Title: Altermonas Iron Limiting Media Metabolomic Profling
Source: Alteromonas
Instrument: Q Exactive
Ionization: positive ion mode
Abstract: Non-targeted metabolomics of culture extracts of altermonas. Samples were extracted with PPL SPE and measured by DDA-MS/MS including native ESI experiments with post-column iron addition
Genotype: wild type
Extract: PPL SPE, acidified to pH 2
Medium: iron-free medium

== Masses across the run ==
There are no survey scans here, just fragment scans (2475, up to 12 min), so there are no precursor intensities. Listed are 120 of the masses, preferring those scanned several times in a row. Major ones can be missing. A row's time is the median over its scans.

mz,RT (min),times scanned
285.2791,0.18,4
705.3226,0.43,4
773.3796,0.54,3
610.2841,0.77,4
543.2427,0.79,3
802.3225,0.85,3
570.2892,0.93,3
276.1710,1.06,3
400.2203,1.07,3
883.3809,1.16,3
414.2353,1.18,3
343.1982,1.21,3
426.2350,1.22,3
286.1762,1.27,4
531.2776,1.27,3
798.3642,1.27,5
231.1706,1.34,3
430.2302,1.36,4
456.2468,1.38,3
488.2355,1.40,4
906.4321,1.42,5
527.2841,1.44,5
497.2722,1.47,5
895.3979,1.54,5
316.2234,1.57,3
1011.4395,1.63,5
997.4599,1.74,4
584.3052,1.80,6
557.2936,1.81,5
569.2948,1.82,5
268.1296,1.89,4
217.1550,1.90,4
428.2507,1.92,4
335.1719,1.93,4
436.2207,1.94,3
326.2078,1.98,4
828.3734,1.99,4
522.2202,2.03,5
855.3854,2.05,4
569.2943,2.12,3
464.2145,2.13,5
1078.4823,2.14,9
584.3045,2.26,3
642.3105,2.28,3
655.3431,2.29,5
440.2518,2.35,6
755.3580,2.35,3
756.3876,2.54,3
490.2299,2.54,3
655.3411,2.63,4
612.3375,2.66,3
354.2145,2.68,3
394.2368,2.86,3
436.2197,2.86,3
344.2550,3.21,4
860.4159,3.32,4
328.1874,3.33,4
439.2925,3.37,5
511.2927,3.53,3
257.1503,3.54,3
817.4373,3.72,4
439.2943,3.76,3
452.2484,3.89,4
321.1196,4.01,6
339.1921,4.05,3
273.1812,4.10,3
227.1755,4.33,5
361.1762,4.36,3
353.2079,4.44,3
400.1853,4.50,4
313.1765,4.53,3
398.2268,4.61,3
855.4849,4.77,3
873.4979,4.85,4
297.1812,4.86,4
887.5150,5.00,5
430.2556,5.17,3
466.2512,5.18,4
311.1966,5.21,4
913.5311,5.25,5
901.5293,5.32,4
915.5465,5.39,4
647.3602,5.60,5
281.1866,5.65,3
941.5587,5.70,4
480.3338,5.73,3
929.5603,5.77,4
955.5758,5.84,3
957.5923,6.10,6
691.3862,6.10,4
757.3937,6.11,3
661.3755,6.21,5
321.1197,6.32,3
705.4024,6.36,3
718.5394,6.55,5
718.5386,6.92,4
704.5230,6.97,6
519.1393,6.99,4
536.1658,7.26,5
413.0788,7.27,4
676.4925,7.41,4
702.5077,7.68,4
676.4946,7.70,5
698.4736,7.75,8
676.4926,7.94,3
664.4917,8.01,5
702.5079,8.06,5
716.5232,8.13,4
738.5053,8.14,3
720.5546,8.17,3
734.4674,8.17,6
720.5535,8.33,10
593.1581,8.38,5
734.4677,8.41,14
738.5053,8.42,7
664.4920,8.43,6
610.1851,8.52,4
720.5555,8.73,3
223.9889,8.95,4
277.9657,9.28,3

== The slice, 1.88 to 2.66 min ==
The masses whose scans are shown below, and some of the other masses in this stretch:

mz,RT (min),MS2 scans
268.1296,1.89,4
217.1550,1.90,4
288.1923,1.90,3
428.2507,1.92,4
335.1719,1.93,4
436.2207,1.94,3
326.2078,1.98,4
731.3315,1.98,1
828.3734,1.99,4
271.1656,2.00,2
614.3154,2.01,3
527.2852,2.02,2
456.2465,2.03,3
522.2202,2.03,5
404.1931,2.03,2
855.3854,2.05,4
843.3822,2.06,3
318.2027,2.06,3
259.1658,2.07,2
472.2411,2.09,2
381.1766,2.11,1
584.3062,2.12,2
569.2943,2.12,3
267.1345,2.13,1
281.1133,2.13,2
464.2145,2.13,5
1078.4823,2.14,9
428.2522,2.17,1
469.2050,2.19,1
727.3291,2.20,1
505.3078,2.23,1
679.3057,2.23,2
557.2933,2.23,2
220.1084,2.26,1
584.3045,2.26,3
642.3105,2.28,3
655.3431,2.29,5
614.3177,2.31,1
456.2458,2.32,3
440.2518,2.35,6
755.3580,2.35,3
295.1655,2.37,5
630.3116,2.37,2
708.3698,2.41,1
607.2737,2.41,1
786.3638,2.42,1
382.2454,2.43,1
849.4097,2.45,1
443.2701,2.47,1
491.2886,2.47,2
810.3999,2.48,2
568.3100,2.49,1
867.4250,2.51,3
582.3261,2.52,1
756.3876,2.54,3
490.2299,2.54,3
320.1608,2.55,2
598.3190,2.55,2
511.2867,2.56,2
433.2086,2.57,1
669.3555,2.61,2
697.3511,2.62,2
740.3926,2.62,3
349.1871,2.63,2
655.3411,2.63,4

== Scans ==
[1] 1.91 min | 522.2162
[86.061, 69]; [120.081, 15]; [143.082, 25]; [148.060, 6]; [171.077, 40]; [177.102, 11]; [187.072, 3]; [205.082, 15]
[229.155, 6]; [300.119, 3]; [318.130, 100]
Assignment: Fragments with one fitting formula: 171.077 C7H11N2O3+, 143.082 C6H11N2O2+, 120.081 C8H10N+, 86.061 C4H8NO+. No formula scored well. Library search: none.

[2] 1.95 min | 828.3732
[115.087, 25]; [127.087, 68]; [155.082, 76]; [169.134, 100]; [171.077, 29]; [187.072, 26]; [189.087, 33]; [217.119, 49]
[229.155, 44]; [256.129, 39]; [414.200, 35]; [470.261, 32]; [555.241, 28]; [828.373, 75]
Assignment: Tentative composition C34H54N9O15+.
Peak formulas, by exact mass: 115.087: C5H11N2O+; 127.087: C6H11N2O+; 155.082: C7H11N2O2+; 169.134: C9H17N2O+; 171.077: C7H11N2O3+; 187.072: C7H11N2O4+; 189.087: C7H13N2O4+; 217.119: C9H17N2O4+; 229.155: C11H21N2O3+; 256.129: C11H18N3O4+; 828.373: C34H54N9O15+ precursor

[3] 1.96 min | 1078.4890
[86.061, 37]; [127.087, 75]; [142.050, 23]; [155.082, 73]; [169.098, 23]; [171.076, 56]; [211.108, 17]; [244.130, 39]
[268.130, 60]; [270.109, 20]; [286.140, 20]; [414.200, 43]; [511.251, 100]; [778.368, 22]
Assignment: Fragments with one fitting formula: 171.076 C7H11N2O3+, 169.098 C8H13N2O2+, 155.082 C7H11N2O2+, 142.050 C6H8NO3+, 127.087 C6H11N2O+, 86.061 C4H8NO+. No formula scored well. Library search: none.

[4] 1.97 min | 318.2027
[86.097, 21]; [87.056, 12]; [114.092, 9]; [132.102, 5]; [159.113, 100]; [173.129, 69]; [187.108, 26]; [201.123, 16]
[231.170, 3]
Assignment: Likely formula C14H27N3O5 ([M+H]+, ion C14H28N3O5+).
Peak formulas, by exact mass: 86.097: C5H12N+; 87.056: C3H7N2O+; 114.092: C6H12NO+; 132.102: C6H14NO2+; 159.113: C7H15N2O2+; 173.129: C8H17N2O2+; 187.108: C8H15N2O3+; 201.123: C9H17N2O3+
Chance of each structure for C14H27N3O5 [M+H]+: Ser-Val-Leu, CC(C)CC(NC(=O)C(NC(=O)C(N)CO)C(C)C)C(=O)O (25%); Ser-Val-Ile, CCC(C)C(NC(=O)C(NC(=O)C(N)CO)C(C)C)C(=O)O (12%); other (63%)

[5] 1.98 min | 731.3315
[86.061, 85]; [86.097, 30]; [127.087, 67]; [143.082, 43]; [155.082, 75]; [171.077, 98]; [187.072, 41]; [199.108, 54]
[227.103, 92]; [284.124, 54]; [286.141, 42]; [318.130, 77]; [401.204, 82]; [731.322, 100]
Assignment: Fragments with one fitting formula: 171.077 C7H11N2O3+, 155.082 C7H11N2O2+, 143.082 C6H11N2O2+, 127.087 C6H11N2O+, 86.097 C5H12N+, 86.061 C4H8NO+. Often a marker: 86.097 (leucine or isoleucine immonium); isomers are possible. No formula scored well. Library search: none.

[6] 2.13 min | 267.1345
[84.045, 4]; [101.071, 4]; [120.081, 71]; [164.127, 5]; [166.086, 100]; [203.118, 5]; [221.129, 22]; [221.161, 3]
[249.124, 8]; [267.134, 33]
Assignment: Likely H-Thr-Phe-OH, CC(O)C(N)C(=O)NC(Cc1ccccc1)C(=O)O or a close isomer (C13H18N2O4, [M+H]+).
Peak formulas, by exact mass: 84.045: C4H6NO+; 120.081: C8H10N+; 166.086: C9H12NO2+; 203.118: C12H15N2O+ (CH2O2 + H2O lost); 221.129: C12H17N2O2+ (CH2O2 lost); 249.124: C13H17N2O3+ (H2O lost); 267.134: C13H19N2O4+ precursor

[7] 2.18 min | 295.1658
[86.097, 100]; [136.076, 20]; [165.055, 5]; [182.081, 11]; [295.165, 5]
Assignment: [M+H]+ of C15H22N2O4; a weak lead is H-Leu-Tyr-OH, CC(C)CC(N)C(=O)NC(Cc1ccc(O)cc1)C(=O)O or something close to it.
Peak formulas, by exact mass: 86.097: C5H12N+; 136.076: C8H10NO+; 165.055: C9H9O3+; 182.081: C9H12NO3+; 295.165: C15H23N2O4+ precursor

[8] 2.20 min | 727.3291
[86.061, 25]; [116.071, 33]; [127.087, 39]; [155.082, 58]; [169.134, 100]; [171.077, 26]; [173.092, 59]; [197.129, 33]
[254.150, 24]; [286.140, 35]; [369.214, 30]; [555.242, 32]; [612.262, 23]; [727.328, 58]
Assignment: Fragments with one fitting formula: 173.092 C7H13N2O3+, 171.077 C7H11N2O3+, 155.082 C7H11N2O2+, 127.087 C6H11N2O+, 116.071 C5H10NO2+, 86.061 C4H8NO+. No formula scored well. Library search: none.

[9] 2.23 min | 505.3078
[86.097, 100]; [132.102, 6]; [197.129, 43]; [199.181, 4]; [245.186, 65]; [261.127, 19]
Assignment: Fragments with one fitting formula: 132.102 C6H14NO2+, 86.097 C5H12N+. Often a marker: 86.097 (leucine or isoleucine immonium); isomers are possible. Ranked ion formulas (unconfirmed): C31H41N2O4+ 0.20. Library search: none.

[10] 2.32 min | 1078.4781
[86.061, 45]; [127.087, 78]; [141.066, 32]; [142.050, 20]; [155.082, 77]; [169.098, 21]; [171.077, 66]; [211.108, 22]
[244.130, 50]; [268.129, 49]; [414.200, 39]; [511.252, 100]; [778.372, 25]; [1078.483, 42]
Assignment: Fragments with one fitting formula: 171.077 C7H11N2O3+, 169.098 C8H13N2O2+, 155.082 C7H11N2O2+, 142.050 C6H8NO3+, 141.066 C6H9N2O2+, 127.087 C6H11N2O+, 86.061 C4H8NO+. No formula scored well. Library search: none.

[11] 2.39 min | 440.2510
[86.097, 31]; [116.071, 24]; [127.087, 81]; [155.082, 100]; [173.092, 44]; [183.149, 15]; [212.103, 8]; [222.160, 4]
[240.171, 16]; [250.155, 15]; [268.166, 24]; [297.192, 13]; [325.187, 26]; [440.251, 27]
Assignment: [M+H]+ of C20H33N5O6; a weak lead is CC(C)CC(NC(=O)C1CCCN1C(=O)CN)C(=O)NCC(=O)N1CCCC1C(=O)O or something close to it. Class: Polypeptides.
Peak formulas, by exact mass: 86.097: C5H12N+; 116.071: C5H10NO2+; 127.087: C6H11N2O+; 155.082: C7H11N2O2+; 173.092: C7H13N2O3+; 183.149: C10H19N2O+; 212.103: C9H14N3O3+; 240.171: C12H22N3O2+; 250.155: C13H20N3O2+; 268.166: C13H22N3O3+; 297.192: C14H25N4O3+; 325.187: C15H25N4O4+; 440.251: C20H34N5O6+ precursor

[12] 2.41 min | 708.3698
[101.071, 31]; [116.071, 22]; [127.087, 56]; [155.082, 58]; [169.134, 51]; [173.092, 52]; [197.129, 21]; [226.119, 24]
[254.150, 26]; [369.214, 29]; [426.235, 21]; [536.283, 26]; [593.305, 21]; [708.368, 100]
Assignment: Likely formula C31H49N9O10 ([M+H]+, ion C31H50N9O10+).
Peak formulas, by exact mass: 101.071: C4H9N2O+; 116.071: C5H10NO2+; 127.087: C6H11N2O+; 155.082: C7H11N2O2+; 169.134: C9H17N2O+; 173.092: C7H13N2O3+; 197.129: C10H17N2O2+; 226.119: C10H16N3O3+; 254.150: C12H20N3O3+; 708.368: C31H50N9O10+ precursor

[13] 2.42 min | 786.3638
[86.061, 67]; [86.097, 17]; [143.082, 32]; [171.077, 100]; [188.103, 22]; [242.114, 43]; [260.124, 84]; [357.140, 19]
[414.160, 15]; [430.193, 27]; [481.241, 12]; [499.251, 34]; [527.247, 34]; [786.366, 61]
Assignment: Fragments with one fitting formula: 171.077 C7H11N2O3+, 143.082 C6H11N2O2+, 86.097 C5H12N+, 86.061 C4H8NO+. Often a marker: 86.097 (leucine or isoleucine immonium); isomers are possible. No formula scored well. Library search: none.

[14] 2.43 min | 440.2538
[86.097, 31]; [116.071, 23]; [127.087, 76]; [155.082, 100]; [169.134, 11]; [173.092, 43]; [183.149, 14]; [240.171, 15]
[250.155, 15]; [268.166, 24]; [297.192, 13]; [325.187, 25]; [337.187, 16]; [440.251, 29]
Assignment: Fragments with one fitting formula: 173.092 C7H13N2O3+, 127.087 C6H11N2O+, 116.071 C5H10NO2+, 86.097 C5H12N+. Often a marker: 86.097 (leucine or isoleucine immonium); isomers are possible. No formula scored well. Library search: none.

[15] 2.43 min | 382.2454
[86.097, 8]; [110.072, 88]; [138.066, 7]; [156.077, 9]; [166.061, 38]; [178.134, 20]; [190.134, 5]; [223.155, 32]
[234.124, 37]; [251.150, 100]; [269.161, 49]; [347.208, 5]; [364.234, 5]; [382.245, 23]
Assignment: Likely formula C18H31N5O4 ([M+H]+, ion C18H32N5O4+).
Peak formulas, by exact mass: 86.097: C5H12N+; 110.072: C5H8N3+; 138.066: C6H8N3O+; 156.077: C6H10N3O2+; 166.061: C7H8N3O2+; 178.134: C10H16N3+; 190.134: C11H16N3+; 223.155: C11H19N4O+; 234.124: C12H16N3O2+; 251.150: C12H19N4O2+; 269.161: C12H21N4O3+; 347.208: C18H27N4O3+ (H2O + NH3 lost); 364.234: C18H30N5O3+ (H2O lost); 382.245: C18H32N5O4+ precursor
Chance of each structure for C18H31N5O4 [M+H]+: CC(C)CC(N)C(=O)NC(Cc1cnc[nH]1)C(=O)NC(CC(C)C)C(=O)O (15%); CCC(C)C(NC(=O)C(Cc1cnc[nH]1)NC(=O)C(N)CC(C)C)C(=O)O (9%); CCC(C)C(N)C(=O)NC(Cc1cnc[nH]1)C(=O)NC(CC(C)C)C(=O)O (5%); CCC(C)C(N)C(=O)NC(Cc1cnc[nH]1)C(=O)NC(C(=O)O)C(C)CC (4%); other (67%)

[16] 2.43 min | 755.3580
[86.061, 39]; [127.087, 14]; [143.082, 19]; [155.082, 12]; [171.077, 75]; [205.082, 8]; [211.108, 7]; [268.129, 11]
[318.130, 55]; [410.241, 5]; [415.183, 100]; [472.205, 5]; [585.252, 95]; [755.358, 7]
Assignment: Tentative composition C32H51N8O13+.
Peak formulas, by exact mass: 86.061: C4H8NO+; 127.087: C6H11N2O+; 143.082: C6H11N2O2+; 155.082: C7H11N2O2+; 171.077: C7H11N2O3+; 205.082: C7H13N2O5+; 211.108: C10H15N2O3+; 268.129: C12H18N3O4+; 585.252: C24H37N6O11+; 755.358: C32H51N8O13+ precursor

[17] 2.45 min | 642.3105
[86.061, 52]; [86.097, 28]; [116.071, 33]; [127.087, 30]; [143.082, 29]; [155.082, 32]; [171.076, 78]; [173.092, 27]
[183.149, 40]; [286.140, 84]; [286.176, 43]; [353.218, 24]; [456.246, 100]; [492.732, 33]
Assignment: Likely formula C27H43N7O11 ([M+H]+, ion C27H44N7O11+).
Peak formulas, by exact mass: 86.061: C4H8NO+; 86.097: C5H12N+; 116.071: C5H10NO2+; 127.087: C6H11N2O+; 143.082: C6H11N2O2+; 155.082: C7H11N2O2+; 171.076: C7H11N2O3+; 173.092: C7H13N2O3+; 183.149: C10H19N2O+; 286.176: C13H24N3O4+

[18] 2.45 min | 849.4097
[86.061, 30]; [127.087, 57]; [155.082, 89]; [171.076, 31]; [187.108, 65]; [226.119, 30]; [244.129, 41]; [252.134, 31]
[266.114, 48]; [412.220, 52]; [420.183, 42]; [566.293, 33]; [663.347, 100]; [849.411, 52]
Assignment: Fragments with one fitting formula: 171.076 C7H11N2O3+, 155.082 C7H11N2O2+, 127.087 C6H11N2O+, 86.061 C4H8NO+. No formula scored well. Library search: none.

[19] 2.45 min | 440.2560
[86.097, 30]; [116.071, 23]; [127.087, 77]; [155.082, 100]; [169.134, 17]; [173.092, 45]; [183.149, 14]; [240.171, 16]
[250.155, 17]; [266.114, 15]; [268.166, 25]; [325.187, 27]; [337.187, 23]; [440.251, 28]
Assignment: Fragments with one fitting formula: 173.092 C7H13N2O3+, 127.087 C6H11N2O+, 116.071 C5H10NO2+, 86.097 C5H12N+. Often a marker: 86.097 (leucine or isoleucine immonium); isomers are possible. Ranked ion formulas (unconfirmed): C25H34N3O4+ 0.17. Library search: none.

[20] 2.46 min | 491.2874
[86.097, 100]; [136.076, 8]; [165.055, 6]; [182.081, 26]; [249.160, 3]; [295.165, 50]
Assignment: Fragments with one fitting formula: 136.076 C8H10NO+, 86.097 C5H12N+. Often a marker: 86.097 (leucine or isoleucine immonium); isomers are possible. Ranked ion formulas (unconfirmed): C25H39N4O6+ 0.20; C23H44N2O7P+ 0.09. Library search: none.

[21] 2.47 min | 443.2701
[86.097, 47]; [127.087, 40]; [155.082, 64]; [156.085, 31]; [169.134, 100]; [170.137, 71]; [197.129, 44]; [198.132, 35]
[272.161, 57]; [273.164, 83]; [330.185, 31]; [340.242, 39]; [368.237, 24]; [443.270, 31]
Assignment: Neutral losses: C2H5NO2 to 368.237. Fragments with one fitting formula: 127.087 C6H11N2O+, 86.097 C5H12N+. Often a marker: 86.097 (leucine or isoleucine immonium); isomers are possible. No formula scored well. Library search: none.

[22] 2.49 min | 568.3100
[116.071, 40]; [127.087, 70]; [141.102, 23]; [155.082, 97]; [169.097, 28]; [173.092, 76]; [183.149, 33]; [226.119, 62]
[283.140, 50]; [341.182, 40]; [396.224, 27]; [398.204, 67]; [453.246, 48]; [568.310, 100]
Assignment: Likely formula C25H41N7O8 ([M+H]+, ion C25H42N7O8+).
Peak formulas, by exact mass: 116.071: C5H10NO2+; 127.087: C6H11N2O+; 141.102: C7H13N2O+; 155.082: C7H11N2O2+; 169.097: C8H13N2O2+; 173.092: C7H13N2O3+; 183.149: C10H19N2O+; 226.119: C10H16N3O3+; 341.182: C15H25N4O5+; 396.224: C18H30N5O5+; 398.204: C17H28N5O6+; 453.246: C20H33N6O6+; 568.310: C25H42N7O8+ precursor

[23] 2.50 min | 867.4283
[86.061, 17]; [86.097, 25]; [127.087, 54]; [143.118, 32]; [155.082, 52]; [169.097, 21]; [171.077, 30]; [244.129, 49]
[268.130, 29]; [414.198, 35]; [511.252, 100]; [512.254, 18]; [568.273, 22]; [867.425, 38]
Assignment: Fragments with one fitting formula: 171.077 C7H11N2O3+, 155.082 C7H11N2O2+, 143.118 C7H15N2O+, 127.087 C6H11N2O+, 86.097 C5H12N+, 86.061 C4H8NO+. Often a marker: 86.097 (leucine or isoleucine immonium); isomers are possible. No formula scored well. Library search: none.

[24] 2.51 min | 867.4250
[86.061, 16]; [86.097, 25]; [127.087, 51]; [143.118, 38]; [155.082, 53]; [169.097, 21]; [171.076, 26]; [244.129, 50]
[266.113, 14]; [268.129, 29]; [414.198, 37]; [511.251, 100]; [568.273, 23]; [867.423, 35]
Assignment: Fragments with one fitting formula: 171.076 C7H11N2O3+, 143.118 C7H15N2O+, 127.087 C6H11N2O+, 86.097 C5H12N+, 86.061 C4H8NO+. Often a marker: 86.097 (leucine or isoleucine immonium); isomers are possible. No formula scored well. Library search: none.

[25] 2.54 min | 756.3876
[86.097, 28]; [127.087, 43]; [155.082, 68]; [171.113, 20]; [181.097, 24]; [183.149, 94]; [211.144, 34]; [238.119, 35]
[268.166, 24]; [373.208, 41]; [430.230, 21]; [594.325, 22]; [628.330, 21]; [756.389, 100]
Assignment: Fragments with one fitting formula: 155.082 C7H11N2O2+, 127.087 C6H11N2O+, 86.097 C5H12N+. Often a marker: 86.097 (leucine or isoleucine immonium); isomers are possible. Ranked ion formulas (unconfirmed): C31H58N5O16+ 0.10. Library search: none.

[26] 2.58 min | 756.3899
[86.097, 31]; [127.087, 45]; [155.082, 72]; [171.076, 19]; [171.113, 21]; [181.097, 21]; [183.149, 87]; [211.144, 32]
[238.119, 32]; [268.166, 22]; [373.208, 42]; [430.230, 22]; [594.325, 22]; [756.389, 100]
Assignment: Tentative composition C32H54N9O12+. This ion alone may not settle the call.
Peak formulas, by exact mass: 86.097: C5H12N+; 127.087: C6H11N2O+; 155.082: C7H11N2O2+; 171.076: C7H11N2O3+; 171.113: C8H15N2O2+; 181.097: C9H13N2O2+; 183.149: C10H19N2O+; 211.144: C11H19N2O2+; 238.119: C11H16N3O3+; 268.166: C13H22N3O3+; 756.389: C32H54N9O12+ precursor

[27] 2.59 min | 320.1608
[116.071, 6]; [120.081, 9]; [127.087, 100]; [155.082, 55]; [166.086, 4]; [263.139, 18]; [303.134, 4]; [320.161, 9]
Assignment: Likely Gly-Pro-Phe, NCC(=O)N1CCCC1C(=O)NC(Cc1ccccc1)C(=O)O or a close isomer (C16H21N3O4, [M+H]+).
Peak formulas, by exact mass: 116.071: C5H10NO2+; 120.081: C8H10N+; 127.087: C6H11N2O+; 155.082: C7H11N2O2+; 263.139: C14H19N2O3+ (C2H3NO lost); 320.161: C16H22N3O4+ precursor

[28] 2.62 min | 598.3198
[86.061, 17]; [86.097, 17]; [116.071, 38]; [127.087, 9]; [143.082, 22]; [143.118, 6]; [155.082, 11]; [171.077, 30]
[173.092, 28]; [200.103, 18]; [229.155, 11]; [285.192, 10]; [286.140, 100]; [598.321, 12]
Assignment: Likely formula C26H43N7O9 ([M+H]+, ion C26H44N7O9+). A better scan would help confirm this.
Peak formulas, by exact mass: 86.061: C4H8NO+; 86.097: C5H12N+; 116.071: C5H10NO2+; 127.087: C6H11N2O+; 143.082: C6H11N2O2+; 143.118: C7H15N2O+; 155.082: C7H11N2O2+; 171.077: C7H11N2O3+; 173.092: C7H13N2O3+; 200.103: C8H14N3O3+; 229.155: C11H21N2O3+; 285.192: C13H25N4O3+; 598.321: C26H44N7O9+ precursor

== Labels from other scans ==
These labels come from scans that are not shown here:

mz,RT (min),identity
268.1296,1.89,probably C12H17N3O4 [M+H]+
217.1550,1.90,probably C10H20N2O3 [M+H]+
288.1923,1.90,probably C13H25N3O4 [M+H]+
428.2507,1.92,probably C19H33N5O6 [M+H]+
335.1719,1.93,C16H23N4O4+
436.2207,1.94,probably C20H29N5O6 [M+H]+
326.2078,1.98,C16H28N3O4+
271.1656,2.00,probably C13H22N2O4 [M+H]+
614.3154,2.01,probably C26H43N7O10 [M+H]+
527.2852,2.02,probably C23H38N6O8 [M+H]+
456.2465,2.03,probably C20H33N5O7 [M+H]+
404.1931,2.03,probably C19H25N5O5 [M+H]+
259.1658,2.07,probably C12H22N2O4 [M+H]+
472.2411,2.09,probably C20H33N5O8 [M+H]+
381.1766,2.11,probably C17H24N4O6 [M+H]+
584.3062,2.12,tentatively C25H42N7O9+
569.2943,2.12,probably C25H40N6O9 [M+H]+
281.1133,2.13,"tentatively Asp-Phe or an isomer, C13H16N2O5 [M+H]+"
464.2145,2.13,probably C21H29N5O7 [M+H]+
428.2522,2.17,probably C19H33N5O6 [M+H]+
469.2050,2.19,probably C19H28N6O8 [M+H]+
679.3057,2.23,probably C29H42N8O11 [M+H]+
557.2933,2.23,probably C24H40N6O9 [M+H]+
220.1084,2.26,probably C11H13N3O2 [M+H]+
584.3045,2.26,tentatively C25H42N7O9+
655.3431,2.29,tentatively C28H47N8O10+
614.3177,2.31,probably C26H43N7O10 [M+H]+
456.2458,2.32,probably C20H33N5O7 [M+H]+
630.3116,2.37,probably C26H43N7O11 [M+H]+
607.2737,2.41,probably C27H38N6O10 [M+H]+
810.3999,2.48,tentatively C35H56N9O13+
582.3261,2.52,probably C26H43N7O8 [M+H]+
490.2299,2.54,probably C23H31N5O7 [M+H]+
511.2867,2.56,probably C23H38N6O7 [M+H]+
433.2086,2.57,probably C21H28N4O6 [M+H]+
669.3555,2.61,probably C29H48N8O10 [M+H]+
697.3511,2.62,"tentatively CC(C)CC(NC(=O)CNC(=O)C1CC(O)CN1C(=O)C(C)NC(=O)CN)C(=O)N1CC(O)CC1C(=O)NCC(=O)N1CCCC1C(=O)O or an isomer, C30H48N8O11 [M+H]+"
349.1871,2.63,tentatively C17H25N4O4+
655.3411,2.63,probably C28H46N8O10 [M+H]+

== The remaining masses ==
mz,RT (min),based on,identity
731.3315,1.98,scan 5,unknown
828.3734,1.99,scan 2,tentatively C34H54N9O15+
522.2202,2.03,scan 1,unknown
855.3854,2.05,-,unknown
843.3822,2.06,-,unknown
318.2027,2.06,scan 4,probably C14H27N3O5 [M+H]+
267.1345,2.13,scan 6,"likely H-Thr-Phe-OH or an isomer, C13H18N2O4 [M+H]+"
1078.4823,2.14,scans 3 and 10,unknown
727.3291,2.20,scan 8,unknown
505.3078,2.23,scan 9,unknown
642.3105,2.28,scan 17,probably C27H43N7O11 [M+H]+
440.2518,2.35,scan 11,"tentatively CC(C)CC(NC(=O)C1CCCN1C(=O)CN)C(=O)NCC(=O)N1CCCC1C(=O)O or an isomer, C20H33N5O6 [M+H]+"
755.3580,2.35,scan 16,tentatively C32H51N8O13+
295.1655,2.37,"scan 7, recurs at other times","tentatively H-Leu-Tyr-OH or an isomer, C15H22N2O4 [M+H]+ (perhaps background, or a peak's tail)"
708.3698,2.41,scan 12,probably C31H49N9O10 [M+H]+
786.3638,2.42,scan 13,unknown
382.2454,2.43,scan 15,probably C18H31N5O4 [M+H]+
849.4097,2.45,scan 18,unknown
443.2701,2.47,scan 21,unknown
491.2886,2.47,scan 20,unknown
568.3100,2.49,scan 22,probably C25H41N7O8 [M+H]+
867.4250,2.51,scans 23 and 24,unknown
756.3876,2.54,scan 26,tentatively C32H54N9O12+
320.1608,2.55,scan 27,"likely Gly-Pro-Phe or an isomer, C16H21N3O4 [M+H]+"
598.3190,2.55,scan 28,probably C26H43N7O9 [M+H]+
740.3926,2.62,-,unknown